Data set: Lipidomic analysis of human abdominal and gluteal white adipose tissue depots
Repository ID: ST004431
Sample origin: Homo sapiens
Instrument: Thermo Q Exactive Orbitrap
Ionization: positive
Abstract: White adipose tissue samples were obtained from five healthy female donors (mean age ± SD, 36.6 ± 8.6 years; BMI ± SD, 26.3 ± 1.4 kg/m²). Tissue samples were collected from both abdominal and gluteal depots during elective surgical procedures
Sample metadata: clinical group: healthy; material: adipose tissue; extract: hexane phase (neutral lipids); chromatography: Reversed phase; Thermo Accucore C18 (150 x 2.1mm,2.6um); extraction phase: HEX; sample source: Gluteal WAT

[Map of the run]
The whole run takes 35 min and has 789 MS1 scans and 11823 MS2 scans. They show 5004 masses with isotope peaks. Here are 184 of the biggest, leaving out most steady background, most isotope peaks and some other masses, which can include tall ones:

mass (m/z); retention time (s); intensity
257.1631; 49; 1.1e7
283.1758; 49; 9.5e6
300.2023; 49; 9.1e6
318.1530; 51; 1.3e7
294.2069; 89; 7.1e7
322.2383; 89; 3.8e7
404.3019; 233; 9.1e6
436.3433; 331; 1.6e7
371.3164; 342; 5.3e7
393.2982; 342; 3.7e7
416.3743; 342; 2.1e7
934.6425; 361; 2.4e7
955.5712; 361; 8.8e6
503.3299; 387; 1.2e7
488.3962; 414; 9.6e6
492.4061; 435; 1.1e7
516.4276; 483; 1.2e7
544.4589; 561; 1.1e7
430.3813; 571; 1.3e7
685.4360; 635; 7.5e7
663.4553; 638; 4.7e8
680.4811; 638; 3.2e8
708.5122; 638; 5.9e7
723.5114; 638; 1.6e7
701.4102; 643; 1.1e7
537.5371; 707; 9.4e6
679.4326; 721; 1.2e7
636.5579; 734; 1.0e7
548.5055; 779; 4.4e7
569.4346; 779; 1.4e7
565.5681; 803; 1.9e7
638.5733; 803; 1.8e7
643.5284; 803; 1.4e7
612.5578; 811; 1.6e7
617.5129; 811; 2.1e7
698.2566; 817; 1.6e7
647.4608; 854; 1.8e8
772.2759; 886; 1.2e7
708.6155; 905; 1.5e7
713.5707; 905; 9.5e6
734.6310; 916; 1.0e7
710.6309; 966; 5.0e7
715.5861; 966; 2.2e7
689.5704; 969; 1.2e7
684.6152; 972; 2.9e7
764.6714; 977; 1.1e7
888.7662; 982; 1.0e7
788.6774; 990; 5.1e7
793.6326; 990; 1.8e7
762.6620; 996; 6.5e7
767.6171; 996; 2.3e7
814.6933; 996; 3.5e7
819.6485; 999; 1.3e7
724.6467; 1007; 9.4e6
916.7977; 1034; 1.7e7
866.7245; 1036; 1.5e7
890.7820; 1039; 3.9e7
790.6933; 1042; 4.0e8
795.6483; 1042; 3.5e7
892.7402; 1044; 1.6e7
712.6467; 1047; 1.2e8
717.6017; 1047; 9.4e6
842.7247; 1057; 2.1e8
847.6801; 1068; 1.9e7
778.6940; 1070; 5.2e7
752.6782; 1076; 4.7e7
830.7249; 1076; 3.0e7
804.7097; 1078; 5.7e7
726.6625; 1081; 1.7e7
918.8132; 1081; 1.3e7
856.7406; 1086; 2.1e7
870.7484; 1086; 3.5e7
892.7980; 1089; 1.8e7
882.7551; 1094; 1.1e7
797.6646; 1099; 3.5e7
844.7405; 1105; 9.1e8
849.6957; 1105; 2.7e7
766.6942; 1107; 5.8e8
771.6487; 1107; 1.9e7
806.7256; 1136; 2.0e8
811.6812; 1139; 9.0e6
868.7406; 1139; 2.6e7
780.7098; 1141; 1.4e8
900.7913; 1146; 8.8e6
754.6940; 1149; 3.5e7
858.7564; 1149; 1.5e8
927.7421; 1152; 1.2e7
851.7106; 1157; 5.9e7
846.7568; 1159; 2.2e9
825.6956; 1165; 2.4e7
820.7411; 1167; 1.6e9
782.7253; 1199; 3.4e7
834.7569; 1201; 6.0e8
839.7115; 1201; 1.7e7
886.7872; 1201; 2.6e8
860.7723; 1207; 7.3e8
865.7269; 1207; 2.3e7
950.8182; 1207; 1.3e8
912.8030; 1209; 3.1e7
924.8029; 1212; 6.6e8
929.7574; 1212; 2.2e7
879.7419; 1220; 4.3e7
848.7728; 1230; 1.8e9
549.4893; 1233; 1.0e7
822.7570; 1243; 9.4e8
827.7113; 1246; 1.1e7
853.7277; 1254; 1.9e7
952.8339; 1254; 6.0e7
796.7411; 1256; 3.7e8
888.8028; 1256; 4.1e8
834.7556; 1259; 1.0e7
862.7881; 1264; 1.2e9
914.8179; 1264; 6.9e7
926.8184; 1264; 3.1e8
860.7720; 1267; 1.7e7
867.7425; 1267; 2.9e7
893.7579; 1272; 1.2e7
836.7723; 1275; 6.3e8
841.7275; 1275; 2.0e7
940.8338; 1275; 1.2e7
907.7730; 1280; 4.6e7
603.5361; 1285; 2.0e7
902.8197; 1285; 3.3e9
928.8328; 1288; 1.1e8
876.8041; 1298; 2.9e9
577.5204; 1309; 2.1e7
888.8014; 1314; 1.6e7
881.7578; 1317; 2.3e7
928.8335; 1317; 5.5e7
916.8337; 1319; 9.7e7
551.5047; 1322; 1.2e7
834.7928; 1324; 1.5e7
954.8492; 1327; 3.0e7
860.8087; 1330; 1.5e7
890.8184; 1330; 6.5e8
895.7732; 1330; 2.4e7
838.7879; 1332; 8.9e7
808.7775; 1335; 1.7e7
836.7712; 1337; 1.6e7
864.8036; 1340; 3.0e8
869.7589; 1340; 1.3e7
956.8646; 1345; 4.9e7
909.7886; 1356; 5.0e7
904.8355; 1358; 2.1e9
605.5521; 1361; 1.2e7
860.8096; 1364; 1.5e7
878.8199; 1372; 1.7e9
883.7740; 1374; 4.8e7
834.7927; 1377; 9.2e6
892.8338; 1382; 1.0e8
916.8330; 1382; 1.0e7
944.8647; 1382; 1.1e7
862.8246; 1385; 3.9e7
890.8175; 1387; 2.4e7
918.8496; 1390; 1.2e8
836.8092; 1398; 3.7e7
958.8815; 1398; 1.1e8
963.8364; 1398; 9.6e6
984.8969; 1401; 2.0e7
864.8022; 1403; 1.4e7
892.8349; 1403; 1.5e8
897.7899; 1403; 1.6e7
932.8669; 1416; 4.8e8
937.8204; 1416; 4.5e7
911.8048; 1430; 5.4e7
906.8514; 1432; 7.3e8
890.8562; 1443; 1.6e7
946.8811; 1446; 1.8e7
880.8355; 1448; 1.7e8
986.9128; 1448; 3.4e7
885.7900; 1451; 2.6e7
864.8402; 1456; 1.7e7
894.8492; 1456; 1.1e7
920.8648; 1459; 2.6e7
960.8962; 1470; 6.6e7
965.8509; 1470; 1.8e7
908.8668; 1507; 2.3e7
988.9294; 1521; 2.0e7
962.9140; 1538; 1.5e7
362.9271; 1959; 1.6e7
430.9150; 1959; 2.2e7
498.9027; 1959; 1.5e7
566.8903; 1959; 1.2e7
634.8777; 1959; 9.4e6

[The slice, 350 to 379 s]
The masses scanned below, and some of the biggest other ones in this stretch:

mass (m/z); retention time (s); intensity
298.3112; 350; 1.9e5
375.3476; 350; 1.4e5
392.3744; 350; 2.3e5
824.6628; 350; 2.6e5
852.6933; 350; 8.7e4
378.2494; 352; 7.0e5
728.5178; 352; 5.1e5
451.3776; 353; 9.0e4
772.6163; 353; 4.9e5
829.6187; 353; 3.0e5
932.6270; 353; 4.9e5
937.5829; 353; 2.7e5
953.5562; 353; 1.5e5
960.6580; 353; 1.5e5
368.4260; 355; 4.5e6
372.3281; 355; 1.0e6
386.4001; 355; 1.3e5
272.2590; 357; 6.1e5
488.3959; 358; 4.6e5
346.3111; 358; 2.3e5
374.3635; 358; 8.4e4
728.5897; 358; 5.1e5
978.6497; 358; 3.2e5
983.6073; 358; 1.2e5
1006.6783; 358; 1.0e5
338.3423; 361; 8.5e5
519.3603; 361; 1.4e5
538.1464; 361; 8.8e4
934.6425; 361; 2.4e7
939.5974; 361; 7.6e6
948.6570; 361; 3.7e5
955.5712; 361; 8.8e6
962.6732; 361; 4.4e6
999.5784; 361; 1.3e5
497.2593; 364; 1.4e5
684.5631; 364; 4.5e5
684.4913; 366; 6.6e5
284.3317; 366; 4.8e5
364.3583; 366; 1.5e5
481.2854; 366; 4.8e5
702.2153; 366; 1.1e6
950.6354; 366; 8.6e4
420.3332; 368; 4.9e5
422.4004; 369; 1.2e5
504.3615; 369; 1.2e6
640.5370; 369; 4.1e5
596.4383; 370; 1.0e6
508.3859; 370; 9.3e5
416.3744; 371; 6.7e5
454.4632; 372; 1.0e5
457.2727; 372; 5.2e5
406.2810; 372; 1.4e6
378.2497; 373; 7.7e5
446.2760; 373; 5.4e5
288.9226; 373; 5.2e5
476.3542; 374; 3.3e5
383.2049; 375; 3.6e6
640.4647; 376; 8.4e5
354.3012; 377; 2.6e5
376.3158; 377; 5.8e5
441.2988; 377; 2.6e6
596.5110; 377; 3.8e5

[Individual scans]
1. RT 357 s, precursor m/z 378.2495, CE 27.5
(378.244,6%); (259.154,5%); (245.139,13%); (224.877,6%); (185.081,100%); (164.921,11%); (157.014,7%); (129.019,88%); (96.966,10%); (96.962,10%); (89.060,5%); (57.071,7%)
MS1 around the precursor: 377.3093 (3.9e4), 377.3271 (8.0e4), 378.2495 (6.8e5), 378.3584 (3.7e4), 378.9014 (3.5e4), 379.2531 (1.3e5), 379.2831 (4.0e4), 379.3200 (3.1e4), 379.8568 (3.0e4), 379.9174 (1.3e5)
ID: [M+NH4]+ of C18H32O7, probably Tributyl citrate, CCCCOC(=O)CC(O)(CC(=O)OCCCC)C(=O)OCCCC. (p = 0.73).
Possible structures for C18H32O7 [M+NH4]+ (probability):
- Tributyl citrate, CCCCOC(=O)CC(O)(CC(=O)OCCCC)C(=O)OCCCC, p=0.73
- tris(2-methylpropyl) 2-hydroxypropane-1,2,3-tricarboxylate, CC(C)COC(=O)CC(O)(CC(=O)OCC(C)C)C(=O)OCC(C)C, p=0.05
- dibutyl 2-(1-butylperoxyethenyl)-2-hydroxybutanedioate, C=C(OOCCCC)C(O)(CC(=O)OCCCC)C(=O)OCCCC, p=0.03
- none of these, p=0.19
Peaks:
- m/z 245.139 C12H21O5+
- m/z 185.081 C9H13O4+
- m/z 157.014 C6H5O5+
- m/z 129.019 C5H5O4+
- m/z 89.060 C4H9O2+
- m/z 57.071 C4H9+

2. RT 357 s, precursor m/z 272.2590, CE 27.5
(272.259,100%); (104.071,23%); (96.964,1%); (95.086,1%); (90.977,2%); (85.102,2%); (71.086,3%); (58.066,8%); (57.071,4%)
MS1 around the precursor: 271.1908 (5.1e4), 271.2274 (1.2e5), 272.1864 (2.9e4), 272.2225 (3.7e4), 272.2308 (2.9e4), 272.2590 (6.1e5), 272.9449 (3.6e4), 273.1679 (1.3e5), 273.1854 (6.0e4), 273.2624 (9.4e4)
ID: [M+H]+ of C16H33NO2; a weak lead is 2-(Dodecyldimethylammonio)acetate, CCCCCCCCCCCC[N+](C)(C)CC(=O)[O-] or something close to it. (p = 0.70). Likely class: Carboxylic acids and derivatives.
Peaks:
- m/z 272.259 C16H34NO2+ precursor
- m/z 104.071 C4H10NO2+
- m/z 95.086 C7H11+
- m/z 85.102 C6H13+
- m/z 71.086 C5H11+
- m/z 58.066 C3H8N+
- m/z 57.071 C4H9+

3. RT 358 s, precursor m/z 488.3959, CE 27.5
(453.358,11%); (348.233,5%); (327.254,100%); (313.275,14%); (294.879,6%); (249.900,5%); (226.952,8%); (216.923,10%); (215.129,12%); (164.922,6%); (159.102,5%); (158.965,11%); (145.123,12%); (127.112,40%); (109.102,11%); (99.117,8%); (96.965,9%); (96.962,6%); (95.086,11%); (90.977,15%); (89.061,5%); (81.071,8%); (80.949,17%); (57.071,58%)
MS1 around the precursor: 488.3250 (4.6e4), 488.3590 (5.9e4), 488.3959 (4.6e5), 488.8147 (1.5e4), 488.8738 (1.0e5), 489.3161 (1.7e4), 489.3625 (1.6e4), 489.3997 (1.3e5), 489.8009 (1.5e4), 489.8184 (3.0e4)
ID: The ion is C27H54NO6+.

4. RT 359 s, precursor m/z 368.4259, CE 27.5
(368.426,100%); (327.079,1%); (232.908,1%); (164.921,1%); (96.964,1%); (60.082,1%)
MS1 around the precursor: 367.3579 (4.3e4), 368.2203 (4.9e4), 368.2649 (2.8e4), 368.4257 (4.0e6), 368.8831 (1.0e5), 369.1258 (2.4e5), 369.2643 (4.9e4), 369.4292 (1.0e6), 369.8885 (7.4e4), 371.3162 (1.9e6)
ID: Ion formula probably C25H54N+.

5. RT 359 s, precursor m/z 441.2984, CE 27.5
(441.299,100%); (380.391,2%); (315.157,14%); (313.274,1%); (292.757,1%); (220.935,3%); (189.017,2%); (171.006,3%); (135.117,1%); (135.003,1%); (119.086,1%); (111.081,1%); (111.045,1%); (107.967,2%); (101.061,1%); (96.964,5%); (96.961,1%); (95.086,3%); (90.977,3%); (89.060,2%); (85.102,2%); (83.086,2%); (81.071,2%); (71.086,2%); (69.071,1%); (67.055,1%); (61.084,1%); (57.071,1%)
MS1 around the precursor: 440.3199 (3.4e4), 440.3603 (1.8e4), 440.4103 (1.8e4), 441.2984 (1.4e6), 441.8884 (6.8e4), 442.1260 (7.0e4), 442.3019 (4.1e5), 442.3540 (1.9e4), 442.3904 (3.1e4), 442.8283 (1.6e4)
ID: The ion is C26H42NaO4+.

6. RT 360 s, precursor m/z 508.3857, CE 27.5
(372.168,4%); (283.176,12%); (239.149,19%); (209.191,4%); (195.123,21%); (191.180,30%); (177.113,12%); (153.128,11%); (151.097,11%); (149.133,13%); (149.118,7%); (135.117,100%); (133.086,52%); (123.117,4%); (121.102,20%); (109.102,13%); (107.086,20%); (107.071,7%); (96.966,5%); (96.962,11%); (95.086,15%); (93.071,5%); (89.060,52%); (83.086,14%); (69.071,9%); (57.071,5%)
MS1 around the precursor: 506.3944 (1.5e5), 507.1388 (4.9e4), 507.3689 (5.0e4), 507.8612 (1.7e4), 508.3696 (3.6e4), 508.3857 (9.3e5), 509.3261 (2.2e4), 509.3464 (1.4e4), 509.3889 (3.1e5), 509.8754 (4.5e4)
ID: Ion C26H54NO8+, likely [M+NH4]+ of C26H50O8; structure open. (p = 0.78).
Peaks:
- m/z 283.176 C12H27O7+
- m/z 239.149 C10H23O6+
- m/z 209.191 C14H25O+
- m/z 195.123 C8H19O5+
- m/z 191.180 C14H23+
- m/z 177.113 C8H17O4+
- m/z 153.128 C10H17O+
- m/z 151.097 C6H15O4+
- m/z 133.086 C6H13O3+
- m/z 109.102 C8H13+
- m/z 107.086 C8H11+
- m/z 107.071 C4H11O3+
- m/z 95.086 C7H11+
- m/z 93.071 C7H9+
- m/z 89.060 C4H9O2+
- m/z 83.086 C6H11+
- m/z 69.071 C5H9+
- m/z 57.071 C4H9+

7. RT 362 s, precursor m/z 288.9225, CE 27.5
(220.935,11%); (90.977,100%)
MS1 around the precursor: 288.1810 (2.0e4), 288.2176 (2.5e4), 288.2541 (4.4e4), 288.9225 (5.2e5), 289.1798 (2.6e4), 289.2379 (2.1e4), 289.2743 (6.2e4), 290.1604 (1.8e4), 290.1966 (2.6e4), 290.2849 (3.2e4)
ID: Likely inorganic or metal-containing ion. (p = 0.80)

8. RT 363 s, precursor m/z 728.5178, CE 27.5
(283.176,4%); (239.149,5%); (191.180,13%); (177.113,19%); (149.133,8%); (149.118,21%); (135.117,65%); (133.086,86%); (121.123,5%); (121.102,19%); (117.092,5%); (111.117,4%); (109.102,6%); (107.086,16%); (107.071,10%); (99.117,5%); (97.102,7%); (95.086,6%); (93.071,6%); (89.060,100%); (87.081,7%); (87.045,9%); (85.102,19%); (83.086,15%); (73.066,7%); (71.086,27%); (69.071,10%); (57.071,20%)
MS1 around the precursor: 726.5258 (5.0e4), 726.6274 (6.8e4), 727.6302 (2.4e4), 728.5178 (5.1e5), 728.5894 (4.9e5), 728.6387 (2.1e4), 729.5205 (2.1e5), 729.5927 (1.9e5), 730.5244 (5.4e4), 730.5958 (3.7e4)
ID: Ion formula probably C36H74NO13+. This spectrum alone may not be enough to confirm it. (p = 0.81).
Possible structures for C36H70O13 [M+NH4]+ (probability):
- CCCCCCCCCC(=O)OCCOCCOCCOCCOCCOCCOCCOCCOCCOCCOC(=O)CCCCC, p=0.12
- CCCCC(CC)C(=O)OCCOCCOCCOCCOCCOCCOCCOCCOCCOCCOC(=O)C(CC)CCCC, p=0.08
- CCCCCCCC(=O)OCCOCCOCCOCCOCCOCCOCCOCCOCCOCCOC(=O)C(CC)CCCC, p=0.04
- none of these, p=0.76
Peaks:
- m/z 283.176 C12H27O7+
- m/z 191.180 C14H23+
- m/z 177.113 C8H17O4+
- m/z 133.086 C6H13O3+
- m/z 117.092 C6H13O2+
- m/z 111.117 C8H15+
- m/z 109.102 C8H13+
- m/z 107.086 C8H11+
- m/z 107.071 C4H11O3+
- m/z 99.117 C7H15+
- m/z 97.102 C7H13+
- m/z 95.086 C7H11+
- m/z 93.071 C7H9+
- m/z 89.060 C4H9O2+
- m/z 87.081 C5H11O+
- m/z 87.045 C4H7O2+
- m/z 85.102 C6H13+
- m/z 83.086 C6H11+
- m/z 73.066 C4H9O+
- m/z 71.086 C5H11+
- m/z 69.071 C5H9+
- m/z 57.071 C4H9+

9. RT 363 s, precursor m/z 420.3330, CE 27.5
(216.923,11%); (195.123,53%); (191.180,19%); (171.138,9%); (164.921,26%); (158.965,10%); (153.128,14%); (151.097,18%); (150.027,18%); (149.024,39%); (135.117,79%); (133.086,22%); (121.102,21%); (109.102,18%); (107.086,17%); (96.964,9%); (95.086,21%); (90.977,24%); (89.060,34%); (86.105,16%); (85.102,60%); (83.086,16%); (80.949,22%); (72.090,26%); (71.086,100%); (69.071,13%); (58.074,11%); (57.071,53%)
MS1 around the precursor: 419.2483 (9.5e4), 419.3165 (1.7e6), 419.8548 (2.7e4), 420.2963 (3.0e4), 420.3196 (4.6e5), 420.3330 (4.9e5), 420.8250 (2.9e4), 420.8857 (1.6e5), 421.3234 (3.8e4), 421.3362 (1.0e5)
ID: [M+NH4]+ of C22H42O6; best candidate, uncertain: Triethylene glycol bis(2-ethylhexanoate), CCCCC(CC)C(=O)OCCOCCOCCOC(=O)C(CC)CCCC. This spectrum alone may not be enough to confirm it. (p = 0.60) The spectrum may be mixed.
Possible structures for C22H42O6 [M+NH4]+ (probability):
- Triethylene glycol bis(2-ethylhexanoate), CCCCC(CC)C(=O)OCCOCCOCCOC(=O)C(CC)CCCC, p=0.60
- none of these, p=0.40
Peaks:
- m/z 195.123 C8H19O5+
- m/z 191.180 C14H23+
- m/z 171.138 C10H19O2+
- m/z 153.128 C10H17O+
- m/z 151.097 C6H15O4+
- m/z 109.102 C8H13+
- m/z 107.086 C8H11+
- m/z 95.086 C7H11+
- m/z 85.102 C6H13+
- m/z 83.086 C6H11+
- m/z 71.086 C5H11+
- m/z 69.071 C5H9+
- m/z 57.071 C4H9+

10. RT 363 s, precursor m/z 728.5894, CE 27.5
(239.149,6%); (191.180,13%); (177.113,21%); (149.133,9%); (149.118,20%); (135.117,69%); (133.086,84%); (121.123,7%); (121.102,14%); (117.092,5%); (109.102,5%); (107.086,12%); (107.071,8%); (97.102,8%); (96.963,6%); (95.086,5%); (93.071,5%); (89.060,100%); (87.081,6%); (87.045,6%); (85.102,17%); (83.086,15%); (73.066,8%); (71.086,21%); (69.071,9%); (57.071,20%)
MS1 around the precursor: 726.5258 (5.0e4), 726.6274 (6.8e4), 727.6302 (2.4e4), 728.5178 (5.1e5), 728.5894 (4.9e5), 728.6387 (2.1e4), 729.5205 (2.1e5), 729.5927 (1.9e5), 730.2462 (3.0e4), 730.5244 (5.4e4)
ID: Ion C38H82NO11+, likely [M+NH4]+ of C38H78O11; structure open. (p = 0.88) Likely class: Organooxygen compounds. The spectrum may be mixed.
Possible structures for C38H78O11 [M+NH4]+ (probability):
- CCCCCCCCCCCCCCCCCCOCCOCCOCCOCCOCCOCCOCCOCCOCCOCCO, p=0.52
- none of these, p=0.48
Peaks:
- m/z 239.149 C10H23O6+
- m/z 191.180 C14H23+
- m/z 117.092 C6H13O2+
- m/z 109.102 C8H13+
- m/z 107.086 C8H11+
- m/z 107.071 C4H11O3+
- m/z 97.102 C7H13+
- m/z 95.086 C7H11+
- m/z 93.071 C7H9+
- m/z 87.081 C5H11O+
- m/z 87.045 C4H7O2+
- m/z 85.102 C6H13+
- m/z 83.086 C6H11+
- m/z 73.066 C4H9O+
- m/z 71.086 C5H11+
- m/z 69.071 C5H9+
- m/z 57.071 C4H9+

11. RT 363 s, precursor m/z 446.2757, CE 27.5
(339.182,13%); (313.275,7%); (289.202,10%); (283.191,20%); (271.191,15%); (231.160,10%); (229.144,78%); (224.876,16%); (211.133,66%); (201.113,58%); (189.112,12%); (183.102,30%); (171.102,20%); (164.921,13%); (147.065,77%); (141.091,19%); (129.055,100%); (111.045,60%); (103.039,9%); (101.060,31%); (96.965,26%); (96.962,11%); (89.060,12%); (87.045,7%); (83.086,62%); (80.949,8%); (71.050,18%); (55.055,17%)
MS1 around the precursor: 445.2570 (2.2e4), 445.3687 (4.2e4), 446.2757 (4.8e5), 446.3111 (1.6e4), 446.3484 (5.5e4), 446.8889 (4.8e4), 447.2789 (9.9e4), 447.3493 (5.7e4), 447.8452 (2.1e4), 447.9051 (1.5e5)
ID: Ion C22H40NO8+, likely [M+NH4]+ of C22H36O8; structure open. (p = 0.90).
Possible structures for C22H36O8 [M+NH4]+ (probability):
- O=C1CCCCC(=O)OCCCCOC(=O)CCCCC(=O)OCCCCCCO1 (in silico), p=0.09
- CC1(C)COC(=O)CCCCC(=O)OCC(C)(C)COC(=O)CCCCC(=O)OC1, p=0.04
- O=C1CCCCCCC(=O)OCCCCOC(=O)CCCCC(=O)OCCCCO1 (in silico), p=0.03
- none of these, p=0.84
Peaks:
- m/z 313.275 C19H37O3+
- m/z 289.202 C15H29O5+
- m/z 271.191 C15H27O4+
- m/z 231.160 C12H23O4+
- m/z 229.144 C12H21O4+
- m/z 211.133 C12H19O3+
- m/z 201.113 C10H17O4+
- m/z 189.112 C9H17O4+
- m/z 183.102 C10H15O3+
- m/z 171.102 C9H15O3+
- m/z 147.065 C6H11O4+
- m/z 141.091 C8H13O2+
- m/z 129.055 C6H9O3+
- m/z 111.045 C6H7O2+
- m/z 103.039 C4H7O3+
- m/z 101.060 C5H9O2+
- m/z 89.060 C4H9O2+
- m/z 87.045 C4H7O2+
- m/z 83.086 C6H11+
- m/z 71.050 C4H7O+
- m/z 55.055 C4H7+

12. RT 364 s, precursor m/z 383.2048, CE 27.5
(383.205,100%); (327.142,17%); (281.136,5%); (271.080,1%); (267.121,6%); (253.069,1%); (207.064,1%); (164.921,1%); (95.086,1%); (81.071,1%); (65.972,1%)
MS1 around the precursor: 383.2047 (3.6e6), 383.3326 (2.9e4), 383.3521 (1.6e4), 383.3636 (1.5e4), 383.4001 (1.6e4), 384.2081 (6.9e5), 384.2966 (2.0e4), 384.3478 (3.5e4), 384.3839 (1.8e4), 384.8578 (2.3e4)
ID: The ion is C18H32NaO7+.

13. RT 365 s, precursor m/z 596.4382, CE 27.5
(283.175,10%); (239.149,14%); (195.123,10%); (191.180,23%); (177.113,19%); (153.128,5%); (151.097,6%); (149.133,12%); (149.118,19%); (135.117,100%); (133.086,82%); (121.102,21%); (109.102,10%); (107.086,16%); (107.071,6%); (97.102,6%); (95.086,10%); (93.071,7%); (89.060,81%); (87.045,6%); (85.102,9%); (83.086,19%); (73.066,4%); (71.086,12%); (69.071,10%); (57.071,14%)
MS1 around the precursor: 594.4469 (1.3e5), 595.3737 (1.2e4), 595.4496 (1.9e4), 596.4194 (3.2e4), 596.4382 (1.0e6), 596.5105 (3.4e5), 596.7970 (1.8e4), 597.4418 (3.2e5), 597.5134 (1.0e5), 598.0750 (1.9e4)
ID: Ion formula probably C30H62NO10+. (p = 0.52).
Peaks:
- m/z 239.149 C10H23O6+
- m/z 195.123 C8H19O5+
- m/z 191.180 C14H23+
- m/z 177.113 C8H17O4+
- m/z 153.128 C10H17O+
- m/z 151.097 C6H15O4+
- m/z 133.086 C6H13O3+
- m/z 109.102 C8H13+
- m/z 107.086 C8H11+
- m/z 107.071 C4H11O3+
- m/z 97.102 C7H13+
- m/z 95.086 C7H11+
- m/z 93.071 C7H9+
- m/z 89.060 C4H9O2+
- m/z 87.045 C4H7O2+
- m/z 85.102 C6H13+
- m/z 83.086 C6H11+
- m/z 73.066 C4H9O+
- m/z 71.086 C5H11+
- m/z 69.071 C5H9+
- m/z 57.071 C4H9+

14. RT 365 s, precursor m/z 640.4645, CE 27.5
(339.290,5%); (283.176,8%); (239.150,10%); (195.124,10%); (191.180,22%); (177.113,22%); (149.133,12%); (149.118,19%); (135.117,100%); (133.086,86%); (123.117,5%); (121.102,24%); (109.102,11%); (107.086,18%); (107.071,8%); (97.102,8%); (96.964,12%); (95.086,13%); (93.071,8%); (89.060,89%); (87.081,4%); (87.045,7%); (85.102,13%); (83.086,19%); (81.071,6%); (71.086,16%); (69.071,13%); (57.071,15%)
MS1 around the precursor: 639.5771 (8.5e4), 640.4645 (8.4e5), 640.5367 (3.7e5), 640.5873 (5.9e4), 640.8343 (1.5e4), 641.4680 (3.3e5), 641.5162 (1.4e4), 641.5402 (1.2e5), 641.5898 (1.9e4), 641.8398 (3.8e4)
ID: Ion formula probably C32H66NO11+. This spectrum alone may not be enough to confirm it. (p = 0.79).
Peaks:
- m/z 339.290 C21H39O3+
- m/z 283.176 C12H27O7+
- m/z 239.150 C10H23O6+
- m/z 195.124 C8H19O5+
- m/z 191.180 C14H23+
- m/z 177.113 C8H17O4+
- m/z 133.086 C6H13O3+
- m/z 109.102 C8H13+
- m/z 107.086 C8H11+
- m/z 107.071 C4H11O3+
- m/z 97.102 C7H13+
- m/z 95.086 C7H11+
- m/z 93.071 C7H9+
- m/z 89.060 C4H9O2+
- m/z 87.081 C5H11O+
- m/z 87.045 C4H7O2+
- m/z 85.102 C6H13+
- m/z 83.086 C6H11+
- m/z 81.071 C6H9+
- m/z 71.086 C5H11+
- m/z 69.071 C5H9+
- m/z 57.071 C4H9+

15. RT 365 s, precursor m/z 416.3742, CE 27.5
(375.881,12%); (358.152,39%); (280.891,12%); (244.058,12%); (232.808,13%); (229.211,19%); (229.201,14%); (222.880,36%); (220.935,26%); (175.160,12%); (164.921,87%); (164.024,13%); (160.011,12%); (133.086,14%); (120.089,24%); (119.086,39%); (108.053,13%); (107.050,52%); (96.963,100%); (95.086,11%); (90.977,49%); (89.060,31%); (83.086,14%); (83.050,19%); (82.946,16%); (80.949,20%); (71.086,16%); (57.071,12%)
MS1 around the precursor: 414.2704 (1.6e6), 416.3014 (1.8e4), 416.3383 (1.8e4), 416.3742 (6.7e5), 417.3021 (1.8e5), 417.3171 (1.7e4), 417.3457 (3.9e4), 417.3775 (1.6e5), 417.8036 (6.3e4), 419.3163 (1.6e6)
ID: Ion formula probably C24H50NO4+. Some main peaks are unassigned, so the spectrum may be mixed.

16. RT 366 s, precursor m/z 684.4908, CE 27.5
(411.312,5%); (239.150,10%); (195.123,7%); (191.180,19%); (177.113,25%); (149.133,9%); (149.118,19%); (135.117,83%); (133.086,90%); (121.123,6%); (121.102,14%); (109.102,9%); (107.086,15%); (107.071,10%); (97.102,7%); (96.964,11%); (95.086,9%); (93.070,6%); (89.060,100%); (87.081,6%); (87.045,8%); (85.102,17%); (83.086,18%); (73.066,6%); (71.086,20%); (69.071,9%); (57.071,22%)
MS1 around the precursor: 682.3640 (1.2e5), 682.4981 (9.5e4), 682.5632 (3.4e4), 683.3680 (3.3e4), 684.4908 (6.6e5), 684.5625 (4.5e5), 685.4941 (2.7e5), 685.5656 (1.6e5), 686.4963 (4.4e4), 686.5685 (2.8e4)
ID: Ion formula probably C34H70NO12+. (p = 0.70).
Possible structures for C34H66O12 [M+NH4]+ (probability):
- CC(C)CC(C)(C#CC(C)(CC(C)C)OCCOCCOCCOCCOCCO)OCCOCCOCCOCCOCCO, p=0.35
- none of these, p=0.65
Peaks:
- m/z 239.150 C10H23O6+
- m/z 195.123 C8H19O5+
- m/z 191.180 C14H23+
- m/z 177.113 C8H17O4+
- m/z 133.086 C6H13O3+
- m/z 109.102 C8H13+
- m/z 107.086 C8H11+
- m/z 107.071 C4H11O3+
- m/z 97.102 C7H13+
- m/z 95.086 C7H11+
- m/z 93.070 C7H9+
- m/z 89.060 C4H9O2+
- m/z 87.081 C5H11O+
- m/z 87.045 C4H7O2+
- m/z 85.102 C6H13+
- m/z 83.086 C6H11+
- m/z 73.066 C4H9O+
- m/z 71.086 C5H11+
- m/z 69.071 C5H9+
- m/z 57.071 C4H9+

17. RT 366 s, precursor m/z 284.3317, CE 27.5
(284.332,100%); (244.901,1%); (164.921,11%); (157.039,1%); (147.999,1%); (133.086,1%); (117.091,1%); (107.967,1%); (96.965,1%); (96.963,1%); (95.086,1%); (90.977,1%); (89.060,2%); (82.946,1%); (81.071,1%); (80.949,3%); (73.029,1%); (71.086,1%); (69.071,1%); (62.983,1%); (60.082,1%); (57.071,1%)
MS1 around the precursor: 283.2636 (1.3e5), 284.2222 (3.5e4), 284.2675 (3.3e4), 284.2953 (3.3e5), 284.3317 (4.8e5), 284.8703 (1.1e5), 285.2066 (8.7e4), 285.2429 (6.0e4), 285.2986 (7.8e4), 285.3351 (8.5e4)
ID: Ion formula probably C19H42N+. This spectrum alone may not be enough to confirm it. The spectrum may be mixed.

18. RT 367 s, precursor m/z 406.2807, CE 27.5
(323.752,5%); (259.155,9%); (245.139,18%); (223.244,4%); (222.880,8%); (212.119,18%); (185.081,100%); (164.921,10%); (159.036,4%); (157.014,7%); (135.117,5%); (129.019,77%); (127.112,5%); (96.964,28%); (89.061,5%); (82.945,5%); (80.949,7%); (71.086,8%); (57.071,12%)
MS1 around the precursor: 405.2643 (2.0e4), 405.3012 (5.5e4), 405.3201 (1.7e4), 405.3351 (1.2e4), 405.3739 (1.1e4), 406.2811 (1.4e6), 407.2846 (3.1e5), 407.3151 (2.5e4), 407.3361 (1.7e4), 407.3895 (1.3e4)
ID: [M+NH4]+ of C20H36O7; a weak lead is CCCCCCOC(=O)C(O)(CC(=O)OCCCC)CC(=O)OCCCC or something close to it. (p = 0.52). Likely class: Carboxylic acids and derivatives.
Possible structures for C20H36O7 [M+NH4]+ (probability):
- CCCCCCOC(=O)C(O)(CC(=O)OCCCC)CC(=O)OCCCC, p=0.41
- CCCCCCOC(=O)CC(O)(CC(=O)OCCCC)C(=O)OCCCC (in silico), p=0.07
- none of these, p=0.52
Peaks:
- m/z 259.155 C13H23O5+
- m/z 245.139 C12H21O5+
- m/z 223.244 C16H31+
- m/z 185.081 C9H13O4+
- m/z 157.014 C6H5O5+
- m/z 129.019 C5H5O4+
- m/z 127.112 C8H15O+
- m/z 89.061 C4H9O2+
- m/z 71.086 C5H11+
- m/z 57.071 C4H9+

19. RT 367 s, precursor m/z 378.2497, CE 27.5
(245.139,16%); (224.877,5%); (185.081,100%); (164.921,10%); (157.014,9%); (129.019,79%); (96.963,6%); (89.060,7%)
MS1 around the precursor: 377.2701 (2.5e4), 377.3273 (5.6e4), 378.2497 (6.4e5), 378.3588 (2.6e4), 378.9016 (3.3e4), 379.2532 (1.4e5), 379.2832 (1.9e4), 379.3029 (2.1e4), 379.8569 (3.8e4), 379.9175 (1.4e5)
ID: [M+NH4]+ of C18H32O7, probably Tributyl citrate, CCCCOC(=O)CC(O)(CC(=O)OCCCC)C(=O)OCCCC. (p = 0.73).
Possible structures for C18H32O7 [M+NH4]+ (probability):
- Tributyl citrate, CCCCOC(=O)CC(O)(CC(=O)OCCCC)C(=O)OCCCC, p=0.73
- tris(2-methylpropyl) 2-hydroxypropane-1,2,3-tricarboxylate, CC(C)COC(=O)CC(O)(CC(=O)OCC(C)C)C(=O)OCC(C)C, p=0.05
- dibutyl 2-(1-butylperoxyethenyl)-2-hydroxybutanedioate, C=C(OOCCCC)C(O)(CC(=O)OCCCC)C(=O)OCCCC, p=0.03
- none of these, p=0.19
Peaks:
- m/z 245.139 C12H21O5+
- m/z 185.081 C9H13O4+
- m/z 157.014 C6H5O5+
- m/z 129.019 C5H5O4+
- m/z 89.060 C4H9O2+

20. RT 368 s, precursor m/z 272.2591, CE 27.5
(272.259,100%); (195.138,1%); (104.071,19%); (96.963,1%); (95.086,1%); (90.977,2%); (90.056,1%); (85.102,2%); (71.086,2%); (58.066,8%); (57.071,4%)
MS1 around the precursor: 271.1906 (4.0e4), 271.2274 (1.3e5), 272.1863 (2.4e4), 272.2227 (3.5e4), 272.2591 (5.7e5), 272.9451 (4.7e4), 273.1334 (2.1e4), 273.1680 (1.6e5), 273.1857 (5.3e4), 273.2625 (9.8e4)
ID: [M+H]+ of C16H33NO2; a weak lead is 2-(Dodecyldimethylammonio)acetate, CCCCCCCCCCCC[N+](C)(C)CC(=O)[O-] or something close to it. (p = 0.69). Likely class: Carboxylic acids and derivatives.
Peaks:
- m/z 272.259 C16H34NO2+ precursor
- m/z 104.071 C4H10NO2+
- m/z 95.086 C7H11+
- m/z 90.056 C3H8NO2+
- m/z 85.102 C6H13+
- m/z 71.086 C5H11+
- m/z 58.066 C3H8N+
- m/z 57.071 C4H9+

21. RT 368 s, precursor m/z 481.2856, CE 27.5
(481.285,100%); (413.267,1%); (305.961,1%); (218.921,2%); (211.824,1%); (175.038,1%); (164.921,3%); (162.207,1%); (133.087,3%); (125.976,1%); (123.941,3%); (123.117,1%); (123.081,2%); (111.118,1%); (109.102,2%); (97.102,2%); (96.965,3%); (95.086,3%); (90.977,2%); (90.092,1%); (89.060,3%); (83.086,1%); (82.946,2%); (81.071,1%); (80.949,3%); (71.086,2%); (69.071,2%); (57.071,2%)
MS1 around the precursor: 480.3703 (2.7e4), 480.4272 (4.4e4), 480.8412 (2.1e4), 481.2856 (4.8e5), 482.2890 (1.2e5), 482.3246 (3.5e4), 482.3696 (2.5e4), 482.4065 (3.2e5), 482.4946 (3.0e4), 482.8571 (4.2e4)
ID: Ion formula probably C28H43NaO3P+. Another ion of the same compound would help confirm this.

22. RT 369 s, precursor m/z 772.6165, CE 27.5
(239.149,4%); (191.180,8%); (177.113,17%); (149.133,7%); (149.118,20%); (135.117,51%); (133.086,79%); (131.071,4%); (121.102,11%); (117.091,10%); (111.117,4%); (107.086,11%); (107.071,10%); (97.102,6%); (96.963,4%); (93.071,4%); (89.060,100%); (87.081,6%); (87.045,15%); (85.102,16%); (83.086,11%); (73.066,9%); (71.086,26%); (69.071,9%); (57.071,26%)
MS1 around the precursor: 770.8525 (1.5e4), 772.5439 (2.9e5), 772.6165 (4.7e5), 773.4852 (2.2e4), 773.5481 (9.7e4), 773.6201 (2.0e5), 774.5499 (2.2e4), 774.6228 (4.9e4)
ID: [M+NH4]+ of C40H82O12; a weak lead is CCCCCCCCCCCCCCCCCCOCCOCCOCCOCCOCCOCCOCCOCCOCCOCCOCCO or something close to it. (p = 0.52).
Possible structures for C40H82O12 [M+NH4]+ (probability):
- CCCCCCCCCCCCCCCCCCOCCOCCOCCOCCOCCOCCOCCOCCOCCOCCOCCO, p=0.41
- CCCCCCCCCCCCCCOCC(C)OCC(C)OCC(C)OCC(C)OCCOCCOCCOCCOCCOCCOCCO (in silico), p=0.04
- none of these, p=0.55
Peaks:
- m/z 239.149 C10H23O6+
- m/z 191.180 C14H23+
- m/z 177.113 C8H17O4+
- m/z 133.086 C6H13O3+
- m/z 131.071 C6H11O3+
- m/z 117.091 C6H13O2+
- m/z 111.117 C8H15+
- m/z 107.086 C8H11+
- m/z 107.071 C4H11O3+
- m/z 97.102 C7H13+
- m/z 93.071 C7H9+
- m/z 89.060 C4H9O2+
- m/z 87.081 C5H11O+
- m/z 87.045 C4H7O2+
- m/z 85.102 C6H13+
- m/z 83.086 C6H11+
- m/z 73.066 C4H9O+
- m/z 71.086 C5H11+
- m/z 69.071 C5H9+
- m/z 57.071 C4H9+

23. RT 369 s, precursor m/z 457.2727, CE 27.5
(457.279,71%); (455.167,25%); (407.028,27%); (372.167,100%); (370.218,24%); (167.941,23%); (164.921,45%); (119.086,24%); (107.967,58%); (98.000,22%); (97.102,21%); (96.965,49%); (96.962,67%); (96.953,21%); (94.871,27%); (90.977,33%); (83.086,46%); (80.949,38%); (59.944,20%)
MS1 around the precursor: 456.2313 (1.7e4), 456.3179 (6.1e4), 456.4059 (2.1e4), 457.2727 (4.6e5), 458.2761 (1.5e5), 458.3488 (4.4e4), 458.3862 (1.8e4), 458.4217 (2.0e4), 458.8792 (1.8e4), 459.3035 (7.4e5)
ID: By mass alone: 119.086 C9H11+, 97.102 C7H13+, 83.086 C6H11+.

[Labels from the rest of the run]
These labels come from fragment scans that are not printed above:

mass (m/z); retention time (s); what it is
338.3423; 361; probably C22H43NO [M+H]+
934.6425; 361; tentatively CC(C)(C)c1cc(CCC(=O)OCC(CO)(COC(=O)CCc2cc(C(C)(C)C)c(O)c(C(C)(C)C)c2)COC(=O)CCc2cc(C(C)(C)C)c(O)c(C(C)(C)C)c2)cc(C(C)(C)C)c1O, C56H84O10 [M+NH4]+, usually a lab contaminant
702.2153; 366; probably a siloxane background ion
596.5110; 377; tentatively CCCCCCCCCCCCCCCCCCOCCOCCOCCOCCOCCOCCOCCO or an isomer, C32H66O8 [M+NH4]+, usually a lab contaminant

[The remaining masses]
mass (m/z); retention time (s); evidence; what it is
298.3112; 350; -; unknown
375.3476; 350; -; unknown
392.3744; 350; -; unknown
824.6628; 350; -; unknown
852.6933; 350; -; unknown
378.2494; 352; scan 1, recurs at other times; likely Tributyl citrate, C18H32O7 [M+NH4]+, usually a lab contaminant (perhaps background, or a peak's tail)
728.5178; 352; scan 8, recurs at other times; tentatively C36H74NO13+ (perhaps background, or a peak's tail)
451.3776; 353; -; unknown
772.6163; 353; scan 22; tentatively CCCCCCCCCCCCCCCCCCOCCOCCOCCOCCOCCOCCOCCOCCOCCOCCOCCO or an isomer, C40H82O12 [M+NH4]+, usually a lab contaminant
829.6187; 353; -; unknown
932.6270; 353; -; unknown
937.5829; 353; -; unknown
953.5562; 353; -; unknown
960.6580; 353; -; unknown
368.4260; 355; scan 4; tentatively C25H54N+
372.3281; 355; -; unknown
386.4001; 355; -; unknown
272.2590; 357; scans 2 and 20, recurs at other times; tentatively 2-(Dodecyldimethylammonio)acetate or an isomer, C16H33NO2 [M+H]+, usually a lab contaminant (perhaps background, or a peak's tail)
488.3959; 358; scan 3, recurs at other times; probably C27H54NO6+ (perhaps background, or a peak's tail)
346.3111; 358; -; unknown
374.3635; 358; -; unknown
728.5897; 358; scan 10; probably C38H78O11 [M+NH4]+ (the spectrum may be mixed)
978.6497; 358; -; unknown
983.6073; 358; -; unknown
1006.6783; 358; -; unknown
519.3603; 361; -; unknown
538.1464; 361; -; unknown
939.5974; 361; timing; probably [M+Na]+ of the molecule that gives 934.6425 (C56H84O10), usually a lab contaminant
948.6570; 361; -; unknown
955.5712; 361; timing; probably [M+K]+ of the molecule that gives 934.6425 (C56H84O10), usually a lab contaminant
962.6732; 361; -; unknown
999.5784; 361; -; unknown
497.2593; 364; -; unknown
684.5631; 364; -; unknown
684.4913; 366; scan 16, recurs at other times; tentatively C34H70NO12+ (perhaps background, or a peak's tail)
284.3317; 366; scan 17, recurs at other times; tentatively C19H42N+ (the spectrum may be mixed) (perhaps background, or a peak's tail)
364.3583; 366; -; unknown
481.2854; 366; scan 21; tentatively C28H43NaO3P+
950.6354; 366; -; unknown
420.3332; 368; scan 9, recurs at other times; tentatively Triethylene glycol bis(2-ethylhexanoate), C22H42O6 [M+NH4]+ (the spectrum may be mixed), usually a lab contaminant (perhaps background, or a peak's tail)
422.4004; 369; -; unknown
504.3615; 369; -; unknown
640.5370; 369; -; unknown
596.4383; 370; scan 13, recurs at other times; tentatively C30H62NO10+ (perhaps background, or a peak's tail)
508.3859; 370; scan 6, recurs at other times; probably C26H50O8 [M+NH4]+ (perhaps background, or a peak's tail)
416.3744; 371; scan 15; tentatively C24H50NO4+ (the spectrum may be mixed)
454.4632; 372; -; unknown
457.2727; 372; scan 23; unknown
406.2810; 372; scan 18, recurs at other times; tentatively CCCCCCOC(=O)C(O)(CC(=O)OCCCC)CC(=O)OCCCC or an isomer, C20H36O7 [M+NH4]+, usually a lab contaminant (perhaps background, or a peak's tail)
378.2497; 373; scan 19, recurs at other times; likely Tributyl citrate, C18H32O7 [M+NH4]+, usually a lab contaminant (perhaps background, or a peak's tail)
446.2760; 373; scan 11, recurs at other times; probably C22H36O8 [M+NH4]+ (perhaps background, or a peak's tail)
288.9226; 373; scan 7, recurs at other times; probably an inorganic or metal-containing ion (perhaps background, or a peak's tail)
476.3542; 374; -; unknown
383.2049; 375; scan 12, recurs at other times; probably C18H32NaO7+ (perhaps background, or a peak's tail)
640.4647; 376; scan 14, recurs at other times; tentatively C32H66NO11+ (perhaps background, or a peak's tail)
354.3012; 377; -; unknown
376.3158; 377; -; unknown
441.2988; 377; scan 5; probably C26H42NaO4+

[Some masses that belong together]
- At 361 s, 3 masses probably come from one molecule, tentatively CC(C)(C)c1cc(CCC(=O)OCC(CO)(COC(=O)CCc2cc(C(C)(C)C)c(O)c(C(C)(C)C)c2)COC(=O)CCc2cc(C(C)(C)C)c(O)c(C(C)(C)C)c2)cc(C(C)(C)C)c1O (C56H84O10), usually a lab contaminant: 934.6425 [M+NH4]+, 939.5974 [M+Na]+ and 955.5712 [M+K]+.